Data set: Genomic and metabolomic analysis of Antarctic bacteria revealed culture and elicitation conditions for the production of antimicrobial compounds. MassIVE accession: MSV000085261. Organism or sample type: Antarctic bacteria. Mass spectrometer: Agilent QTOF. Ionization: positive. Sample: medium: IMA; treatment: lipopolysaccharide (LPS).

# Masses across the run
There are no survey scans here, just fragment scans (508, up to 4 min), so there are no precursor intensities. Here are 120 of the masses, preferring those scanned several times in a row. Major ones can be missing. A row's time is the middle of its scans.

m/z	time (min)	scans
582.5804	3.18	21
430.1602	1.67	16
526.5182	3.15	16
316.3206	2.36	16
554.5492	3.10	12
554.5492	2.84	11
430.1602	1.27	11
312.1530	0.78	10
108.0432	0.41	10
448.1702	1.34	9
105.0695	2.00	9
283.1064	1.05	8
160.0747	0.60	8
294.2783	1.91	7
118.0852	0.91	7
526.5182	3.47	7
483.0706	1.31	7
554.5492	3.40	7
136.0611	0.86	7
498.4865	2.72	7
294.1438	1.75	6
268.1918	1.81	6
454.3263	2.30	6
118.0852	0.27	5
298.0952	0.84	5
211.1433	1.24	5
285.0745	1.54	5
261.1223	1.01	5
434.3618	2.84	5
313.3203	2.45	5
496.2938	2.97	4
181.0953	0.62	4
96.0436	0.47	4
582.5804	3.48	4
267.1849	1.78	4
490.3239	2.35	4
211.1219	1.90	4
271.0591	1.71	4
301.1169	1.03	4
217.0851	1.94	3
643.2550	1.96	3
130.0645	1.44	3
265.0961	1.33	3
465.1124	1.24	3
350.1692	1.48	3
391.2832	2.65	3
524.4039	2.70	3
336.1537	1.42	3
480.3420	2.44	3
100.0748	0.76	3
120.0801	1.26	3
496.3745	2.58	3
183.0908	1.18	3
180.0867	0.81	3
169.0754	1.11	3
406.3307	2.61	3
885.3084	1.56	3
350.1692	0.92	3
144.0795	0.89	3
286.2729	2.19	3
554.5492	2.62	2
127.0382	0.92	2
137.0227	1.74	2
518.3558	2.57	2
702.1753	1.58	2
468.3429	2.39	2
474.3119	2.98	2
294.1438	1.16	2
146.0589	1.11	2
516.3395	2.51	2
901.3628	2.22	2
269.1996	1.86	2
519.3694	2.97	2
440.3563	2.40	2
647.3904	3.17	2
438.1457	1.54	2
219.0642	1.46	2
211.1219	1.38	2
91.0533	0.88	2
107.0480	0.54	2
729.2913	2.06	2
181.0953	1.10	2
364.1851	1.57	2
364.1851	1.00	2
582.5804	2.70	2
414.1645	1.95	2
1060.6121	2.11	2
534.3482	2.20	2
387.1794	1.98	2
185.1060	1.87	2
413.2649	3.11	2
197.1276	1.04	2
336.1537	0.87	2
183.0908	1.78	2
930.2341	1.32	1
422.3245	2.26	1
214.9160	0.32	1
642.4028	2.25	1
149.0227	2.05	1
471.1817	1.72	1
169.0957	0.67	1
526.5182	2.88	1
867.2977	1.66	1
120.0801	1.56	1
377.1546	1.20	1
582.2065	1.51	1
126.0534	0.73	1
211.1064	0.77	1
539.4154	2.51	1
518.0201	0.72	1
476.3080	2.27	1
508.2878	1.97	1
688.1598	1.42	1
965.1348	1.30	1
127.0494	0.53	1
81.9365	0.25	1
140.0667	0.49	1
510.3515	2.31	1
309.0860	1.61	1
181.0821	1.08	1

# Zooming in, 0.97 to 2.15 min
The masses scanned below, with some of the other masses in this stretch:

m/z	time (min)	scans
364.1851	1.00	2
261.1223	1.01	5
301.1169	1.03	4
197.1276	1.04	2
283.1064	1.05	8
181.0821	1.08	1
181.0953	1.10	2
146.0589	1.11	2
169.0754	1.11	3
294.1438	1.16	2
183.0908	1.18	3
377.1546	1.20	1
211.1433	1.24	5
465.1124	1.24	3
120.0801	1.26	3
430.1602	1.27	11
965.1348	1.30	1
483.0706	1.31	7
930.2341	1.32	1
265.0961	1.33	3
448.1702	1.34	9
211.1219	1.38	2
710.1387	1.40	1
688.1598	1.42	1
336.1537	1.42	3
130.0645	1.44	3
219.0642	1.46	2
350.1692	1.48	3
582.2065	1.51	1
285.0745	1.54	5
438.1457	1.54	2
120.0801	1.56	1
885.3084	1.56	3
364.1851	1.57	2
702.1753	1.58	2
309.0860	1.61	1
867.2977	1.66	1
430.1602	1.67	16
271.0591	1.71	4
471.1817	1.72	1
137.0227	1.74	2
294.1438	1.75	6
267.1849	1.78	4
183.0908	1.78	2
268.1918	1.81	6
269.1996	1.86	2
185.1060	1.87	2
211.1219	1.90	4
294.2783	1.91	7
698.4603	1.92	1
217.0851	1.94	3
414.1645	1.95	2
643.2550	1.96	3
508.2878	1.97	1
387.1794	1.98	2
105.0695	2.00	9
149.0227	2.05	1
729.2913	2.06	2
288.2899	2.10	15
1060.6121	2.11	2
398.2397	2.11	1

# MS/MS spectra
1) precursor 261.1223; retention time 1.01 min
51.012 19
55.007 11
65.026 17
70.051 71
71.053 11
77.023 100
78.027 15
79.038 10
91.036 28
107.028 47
Ion C14H17N2O3+, likely [M+H]+ of C14H16N2O3; structure open. Likely class: Carboxylic acids and derivatives. A better scan would help confirm this.
Chance of each structure for C14H16N2O3 [M+H]+:
cyclo(Phe-4-Hyp), O=C1C(Cc2ccccc2)N=C(O)C2CC(O)CN12 31%
cyclo(-L-Phe-D-6-Hyp), O=C1C(Cc2ccccc2)N=C(O)C2(O)CCCN12 6%
CC12CCC(=O)N1C(Cc1ccccc1)C(=O)N2O 6%
O=C1NC(Cc2ccccc2)C(=O)N2CCC(O)C12 5%
something else 52%
Peak assignments:
77.023: C2H5O3+
79.038: C2H7O3+

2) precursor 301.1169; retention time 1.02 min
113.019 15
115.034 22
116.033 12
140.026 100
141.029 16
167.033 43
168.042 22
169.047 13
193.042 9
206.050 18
Ion C16H17N2O4+, likely [M+H]+ of C16H16N2O4; structure open. A better scan would help confirm this.
Chance of each structure for C16H16N2O4 [M+H]+:
3,4,5-trihydroxy-1-(9H-pyrido[3,4-b]indol-1-yl)pentan-1-one, O=C(CC(O)C(O)CO)c1nccc2c1[nH]c1ccccc12 42%
something else 58%
Peak assignments:
116.033: C4H6NO3+
167.033: C8H7O4+

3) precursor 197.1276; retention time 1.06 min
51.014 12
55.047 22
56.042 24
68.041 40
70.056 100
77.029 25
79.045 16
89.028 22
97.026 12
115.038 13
Best ion formula, uncertain: C10H17N2O2+. A better scan would help confirm this. Much of the strong signal is not assigned to this ion.

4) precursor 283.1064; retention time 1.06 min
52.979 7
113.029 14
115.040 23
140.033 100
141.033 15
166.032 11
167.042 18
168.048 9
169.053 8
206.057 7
Comes out with scan 1, and the two masses fit one molecule, C14H16N2O3, as [M+H]+ there and [M+Na]+ here. From this scan alone: Ion C16H15N2O3+, likely [M+H]+ of C16H14N2O3; structure open. Likely class: Harmala alkaloids. A better scan would help confirm this.
Peak assignments:
115.040: C5H7O3+
140.033: C6H6NO3+

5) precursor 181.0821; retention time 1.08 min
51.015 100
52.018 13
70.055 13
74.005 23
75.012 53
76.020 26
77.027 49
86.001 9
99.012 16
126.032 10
Unassigned.

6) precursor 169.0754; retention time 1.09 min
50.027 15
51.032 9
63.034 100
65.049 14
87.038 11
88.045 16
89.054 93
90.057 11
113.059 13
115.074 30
Composition C11H9N2+; not identified further. A better scan would help confirm this. Much of the strong signal is not assigned to this ion.

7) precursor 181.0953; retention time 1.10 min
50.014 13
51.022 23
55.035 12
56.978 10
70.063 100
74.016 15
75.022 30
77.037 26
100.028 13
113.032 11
Composition C9H13N2O2+; not identified further. A better scan would help confirm this. Much of the strong signal is not assigned to this ion.

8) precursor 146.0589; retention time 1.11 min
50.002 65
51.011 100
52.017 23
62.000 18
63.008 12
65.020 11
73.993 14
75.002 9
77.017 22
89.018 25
Best ion formula, uncertain: C9H8NO+.
Peak assignments:
50.002: C3N+

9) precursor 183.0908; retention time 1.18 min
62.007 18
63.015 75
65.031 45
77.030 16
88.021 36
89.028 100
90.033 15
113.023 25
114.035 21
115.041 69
Best ion formula, uncertain: C12H11N2+. A better scan would help confirm this. Much of the strong signal is not assigned to this ion.

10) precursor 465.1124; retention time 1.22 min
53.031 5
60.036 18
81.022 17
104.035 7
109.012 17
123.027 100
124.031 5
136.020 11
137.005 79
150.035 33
Best ion formula, uncertain: C20H21N2O11+. A better scan would help confirm this.

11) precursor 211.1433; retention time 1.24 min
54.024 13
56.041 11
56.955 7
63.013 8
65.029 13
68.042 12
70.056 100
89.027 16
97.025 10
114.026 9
Best ion formula, uncertain: C11H19N2O2+. A better scan would help confirm this. Much of the strong signal is not assigned to this ion.

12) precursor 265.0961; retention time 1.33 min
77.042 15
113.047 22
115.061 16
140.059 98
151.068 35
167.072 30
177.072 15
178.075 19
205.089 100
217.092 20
Ion C16H13N2O2+, likely [M+H]+ of C16H12N2O2; structure open. A better scan would help confirm this.
Chance of each structure for C16H12N2O2 [M+H]+:
Perlolyrine, OCc1ccc(-c2nccc3c2[nH]c2ccccc23)o1 17%
something else 83%

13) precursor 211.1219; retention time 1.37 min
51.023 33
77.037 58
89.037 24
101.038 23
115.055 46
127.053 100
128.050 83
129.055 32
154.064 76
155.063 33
Ion C14H15N2+, likely [M+H]+ of C14H14N2; structure open.
Chance of each structure for C14H14N2 [M+H]+:
1-propyl-9H-pyrido[3,4-b]indole, CCCc1nccc2c1[nH]c1ccccc12 41%
something else 59%
Peak assignments:
51.023: C4H3+
77.037: C6H5+
89.037: C7H5+
101.038: C8H5+
115.055: C9H7+
127.053: C10H7+
128.050: C9H6N+
154.064: C11H8N+

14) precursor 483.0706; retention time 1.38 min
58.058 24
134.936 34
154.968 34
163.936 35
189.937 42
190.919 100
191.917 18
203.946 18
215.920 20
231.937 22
Likely inorganic or metal-containing ion.

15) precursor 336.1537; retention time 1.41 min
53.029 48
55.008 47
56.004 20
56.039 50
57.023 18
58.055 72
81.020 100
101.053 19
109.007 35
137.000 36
Unknown.

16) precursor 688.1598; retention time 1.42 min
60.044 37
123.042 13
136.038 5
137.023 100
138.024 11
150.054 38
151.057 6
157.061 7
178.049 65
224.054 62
Tentatively apo-Enterobactin, O=C(NC(COC(=O)C(COC(=O)C(CO)NC(=O)c1cccc(O)c1O)NC(=O)c1cccc(O)c1O)C(=O)O)c1cccc(O)c1O (C30H29N3O16, [M+H]+).
Chance of each structure for C30H29N3O16 [M+H]+:
apo-Enterobactin, O=C(NC(COC(=O)C(COC(=O)C(CO)NC(=O)c1cccc(O)c1O)NC(=O)c1cccc(O)c1O)C(=O)O)c1cccc(O)c1O 53%
something else 47%
Peak assignments:
60.044: C2H6NO+
136.038: C7H6NO2+
137.023: C7H5O3+
150.054: C8H8NO2+
157.061: C6H9N2O3+
178.049: C9H8NO3+
224.054: C10H10NO5+

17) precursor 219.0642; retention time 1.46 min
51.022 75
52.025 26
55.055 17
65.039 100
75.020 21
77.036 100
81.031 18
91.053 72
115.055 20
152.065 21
Ion C12H11O4+, likely [M+H]+ of C12H10O4; structure open.
Peak assignments:
51.022: C4H3+
55.055: C4H7+
65.039: C5H5+
91.053: C7H7+
115.055: C9H7+

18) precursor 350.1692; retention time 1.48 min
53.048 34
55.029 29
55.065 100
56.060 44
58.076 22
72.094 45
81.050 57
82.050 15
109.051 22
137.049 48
Low-mass fragments fit 55.029 C2H3N2+.

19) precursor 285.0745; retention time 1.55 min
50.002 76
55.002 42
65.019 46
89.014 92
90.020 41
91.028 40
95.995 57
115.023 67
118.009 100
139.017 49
Composition C16H13O5+; not identified further. A better scan would help confirm this. Much of the strong signal is not assigned to this ion.

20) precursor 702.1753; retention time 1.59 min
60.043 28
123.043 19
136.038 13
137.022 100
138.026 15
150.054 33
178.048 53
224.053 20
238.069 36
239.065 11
Best ion formula, uncertain: C31H32N3O16+.
Peak assignments:
60.043: C2H6NO+
123.043: C7H7O2+
136.038: C7H6NO2+
137.022: C7H5O3+
150.054: C8H8NO2+
178.048: C9H8NO3+
239.065: C10H11N2O5+

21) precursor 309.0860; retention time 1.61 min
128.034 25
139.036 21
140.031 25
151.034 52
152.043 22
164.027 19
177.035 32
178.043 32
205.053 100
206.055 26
Composition C17H13N2O4+; not identified further. A better scan would help confirm this. Much of the strong signal is not assigned to this ion.

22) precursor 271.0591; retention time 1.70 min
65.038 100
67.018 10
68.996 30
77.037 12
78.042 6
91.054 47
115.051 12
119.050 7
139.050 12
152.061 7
Composition C15H11O5+; not identified further.
Peak assignments:
65.038: C5H5+
67.018: C4H3O+
68.996: C3HO2+
77.037: C6H5+
91.054: C7H7+
119.050: C8H7O+

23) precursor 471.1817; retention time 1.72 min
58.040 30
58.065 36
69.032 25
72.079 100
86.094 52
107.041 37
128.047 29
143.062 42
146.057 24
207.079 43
Low-mass fragments fit 72.079 C4H10N+, 58.065 C3H8N+.

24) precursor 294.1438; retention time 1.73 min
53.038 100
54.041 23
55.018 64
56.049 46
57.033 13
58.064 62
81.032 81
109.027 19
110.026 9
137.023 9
Ranked ion formulas (unconfirmed): C14H20N3O4+, score 0.52; C12H25NO5P+, score 0.14. The first would be C14H19N3O4 as [M+H]+. If C14H20N3O4+: assigned ions: 137.023 C7H5O3+, 109.027 C6H5O2+, 58.064 C3H8N+, 57.033 C3H5O+, 56.049 C3H6N+, 55.018 C3H3O+, 53.038 C4H5+.

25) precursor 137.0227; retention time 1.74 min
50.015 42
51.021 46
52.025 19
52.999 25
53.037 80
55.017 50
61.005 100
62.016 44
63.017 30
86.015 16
Ion C7H5O3+, likely [M+H]+ of C7H4O3; structure open.
Chance of each structure for C7H4O3 [M+H]+:
2,5-dihydroxybicyclo[4.1.0]hepta-1,3,5-trien-7-one, O=c1c2c(O)ccc(O)c12 22%
2,3-dihydroxybicyclo[4.1.0]hepta-1(6),2,4-trien-7-one, O=c1c2ccc(O)c(O)c12 9%
5,6-dioxocyclohexa-1,3-diene-1-carbaldehyde, O=CC1=CC=CC(=O)C1=O 9%
O=Cc1ccc(O)c2c1O2 6%
something else 54%
Peak assignments:
51.021: C4H3+
53.037: C4H5+
55.017: C3H3O+

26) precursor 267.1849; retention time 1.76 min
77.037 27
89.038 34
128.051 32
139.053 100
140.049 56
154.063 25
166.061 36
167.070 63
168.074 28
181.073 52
Reads as calcium adduct ion (CaC14H29NO+).

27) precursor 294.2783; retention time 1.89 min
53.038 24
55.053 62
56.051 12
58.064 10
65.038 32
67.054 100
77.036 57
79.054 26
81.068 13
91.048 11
Composition C19H36NO+; not identified further.
Peak assignments:
53.038: C4H5+
55.053: C4H7+
56.051: C3H6N+
58.064: C3H8N+
65.038: C5H5+
67.054: C5H7+
79.054: C6H7+
81.068: C6H9+

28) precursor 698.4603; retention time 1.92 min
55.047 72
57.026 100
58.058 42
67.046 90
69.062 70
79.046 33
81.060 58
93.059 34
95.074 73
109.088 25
No confident match or formula.

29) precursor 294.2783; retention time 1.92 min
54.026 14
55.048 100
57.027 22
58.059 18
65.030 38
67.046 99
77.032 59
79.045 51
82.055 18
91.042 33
Composition C19H36NO+; not identified further. A better scan would help confirm this. Much of the strong signal is not assigned to this ion.

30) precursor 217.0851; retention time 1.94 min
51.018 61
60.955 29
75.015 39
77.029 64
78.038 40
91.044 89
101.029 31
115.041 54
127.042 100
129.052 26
Best ion formula, uncertain: C13H13O3+. A better scan would help confirm this. Much of the strong signal is not assigned to this ion.

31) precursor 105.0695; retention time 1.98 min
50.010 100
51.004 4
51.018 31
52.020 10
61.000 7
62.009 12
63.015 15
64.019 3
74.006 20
Composition C8H9+; not identified further. Much of the strong signal is not assigned to this ion.

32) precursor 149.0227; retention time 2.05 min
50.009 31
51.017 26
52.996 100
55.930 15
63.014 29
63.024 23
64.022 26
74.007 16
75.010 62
Best ion formula, uncertain: C8H5O3+. A better scan would help confirm this. Much of the strong signal is not assigned to this ion.

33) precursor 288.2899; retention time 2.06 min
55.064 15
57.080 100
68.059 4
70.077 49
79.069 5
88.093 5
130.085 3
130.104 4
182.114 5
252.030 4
Best ion formula, uncertain: C17H38NO2+. A better scan would help confirm this. Much of the strong signal is not assigned to this ion.

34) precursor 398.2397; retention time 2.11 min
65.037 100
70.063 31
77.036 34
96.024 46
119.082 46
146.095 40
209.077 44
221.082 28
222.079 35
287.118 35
Ion C21H33N3NaO3+, likely [M+Na]+ of C21H33N3O3; structure open. Another ion of the same compound would help confirm this.
Peak assignments:
146.095: C10H12N+

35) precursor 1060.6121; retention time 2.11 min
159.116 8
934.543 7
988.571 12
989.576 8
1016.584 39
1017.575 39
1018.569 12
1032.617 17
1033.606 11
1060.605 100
Mass differences fit HCN to 1033.606, CO to 1032.617, C3H6 to 1018.569.

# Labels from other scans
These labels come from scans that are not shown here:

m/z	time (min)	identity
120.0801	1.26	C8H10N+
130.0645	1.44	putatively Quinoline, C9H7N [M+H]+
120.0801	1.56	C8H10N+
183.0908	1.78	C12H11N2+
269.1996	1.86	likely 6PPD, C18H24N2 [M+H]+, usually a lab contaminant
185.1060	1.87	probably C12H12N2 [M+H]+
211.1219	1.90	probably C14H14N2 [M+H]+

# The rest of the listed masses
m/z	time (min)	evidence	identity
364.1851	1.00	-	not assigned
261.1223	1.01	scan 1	probably C14H16N2O3 [M+H]+
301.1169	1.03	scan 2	probably C16H16N2O4 [M+H]+
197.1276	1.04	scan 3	tentatively C10H17N2O2+ (the spectrum may be mixed)
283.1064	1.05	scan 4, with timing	probably C16H14N2O3 [M+H]+, though it may just be [M+Na]+ of the molecule that gives 261.1223 (C14H16N2O3)
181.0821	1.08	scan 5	not assigned
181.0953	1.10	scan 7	probably C9H13N2O2+ (the spectrum may be mixed)
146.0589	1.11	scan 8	tentatively C9H8NO+
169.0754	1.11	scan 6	probably C11H9N2+ (the spectrum may be mixed)
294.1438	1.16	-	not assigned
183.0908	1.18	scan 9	tentatively C12H11N2+ (the spectrum may be mixed)
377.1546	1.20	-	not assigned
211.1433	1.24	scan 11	tentatively C11H19N2O2+ (the spectrum may be mixed)
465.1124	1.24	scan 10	tentatively C20H21N2O11+
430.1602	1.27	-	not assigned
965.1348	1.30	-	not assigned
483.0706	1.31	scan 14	probably an inorganic or metal-containing ion
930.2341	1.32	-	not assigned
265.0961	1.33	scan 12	probably C16H12N2O2 [M+H]+
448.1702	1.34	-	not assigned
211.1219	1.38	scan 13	probably C14H14N2 [M+H]+
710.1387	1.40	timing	probably [M+Na]+ of the molecule that gives 688.1598 (tentatively apo-Enterobactin)
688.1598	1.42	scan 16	tentatively apo-Enterobactin, C30H29N3O16 [M+H]+
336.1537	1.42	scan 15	not assigned
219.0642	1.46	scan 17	probably C12H10O4 [M+H]+
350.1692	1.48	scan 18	not assigned
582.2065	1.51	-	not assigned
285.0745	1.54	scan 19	probably C16H13O5+ (the spectrum may be mixed)
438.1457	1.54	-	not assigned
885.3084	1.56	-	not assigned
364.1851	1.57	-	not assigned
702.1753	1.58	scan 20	tentatively C31H32N3O16+
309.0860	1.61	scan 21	probably C17H13N2O4+ (the spectrum may be mixed)
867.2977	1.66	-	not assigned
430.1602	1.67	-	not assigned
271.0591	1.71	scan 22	C15H11O5+
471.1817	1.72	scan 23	not assigned
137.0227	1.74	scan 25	probably C7H4O3 [M+H]+
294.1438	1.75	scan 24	not assigned
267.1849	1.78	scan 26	probably a calcium adduct ion
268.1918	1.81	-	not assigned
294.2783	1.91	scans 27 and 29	C19H36NO+
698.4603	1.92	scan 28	not assigned
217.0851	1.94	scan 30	tentatively C13H13O3+ (the spectrum may be mixed)
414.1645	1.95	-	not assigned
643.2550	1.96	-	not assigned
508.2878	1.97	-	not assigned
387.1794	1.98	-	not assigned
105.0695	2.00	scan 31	probably C8H9+ (the spectrum may be mixed)
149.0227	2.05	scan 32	tentatively C8H5O3+ (the spectrum may be mixed)
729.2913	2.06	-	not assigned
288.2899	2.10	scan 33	tentatively C17H38NO2+ (the spectrum may be mixed)
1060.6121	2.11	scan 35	not assigned
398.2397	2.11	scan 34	probably C21H33N3O3 [M+Na]+

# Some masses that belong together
- At 1.42 min, 2 masses probably come from one molecule, tentatively apo-Enterobactin (C30H29N3O16): 688.1598 [M+H]+ and 710.1387 [M+Na]+.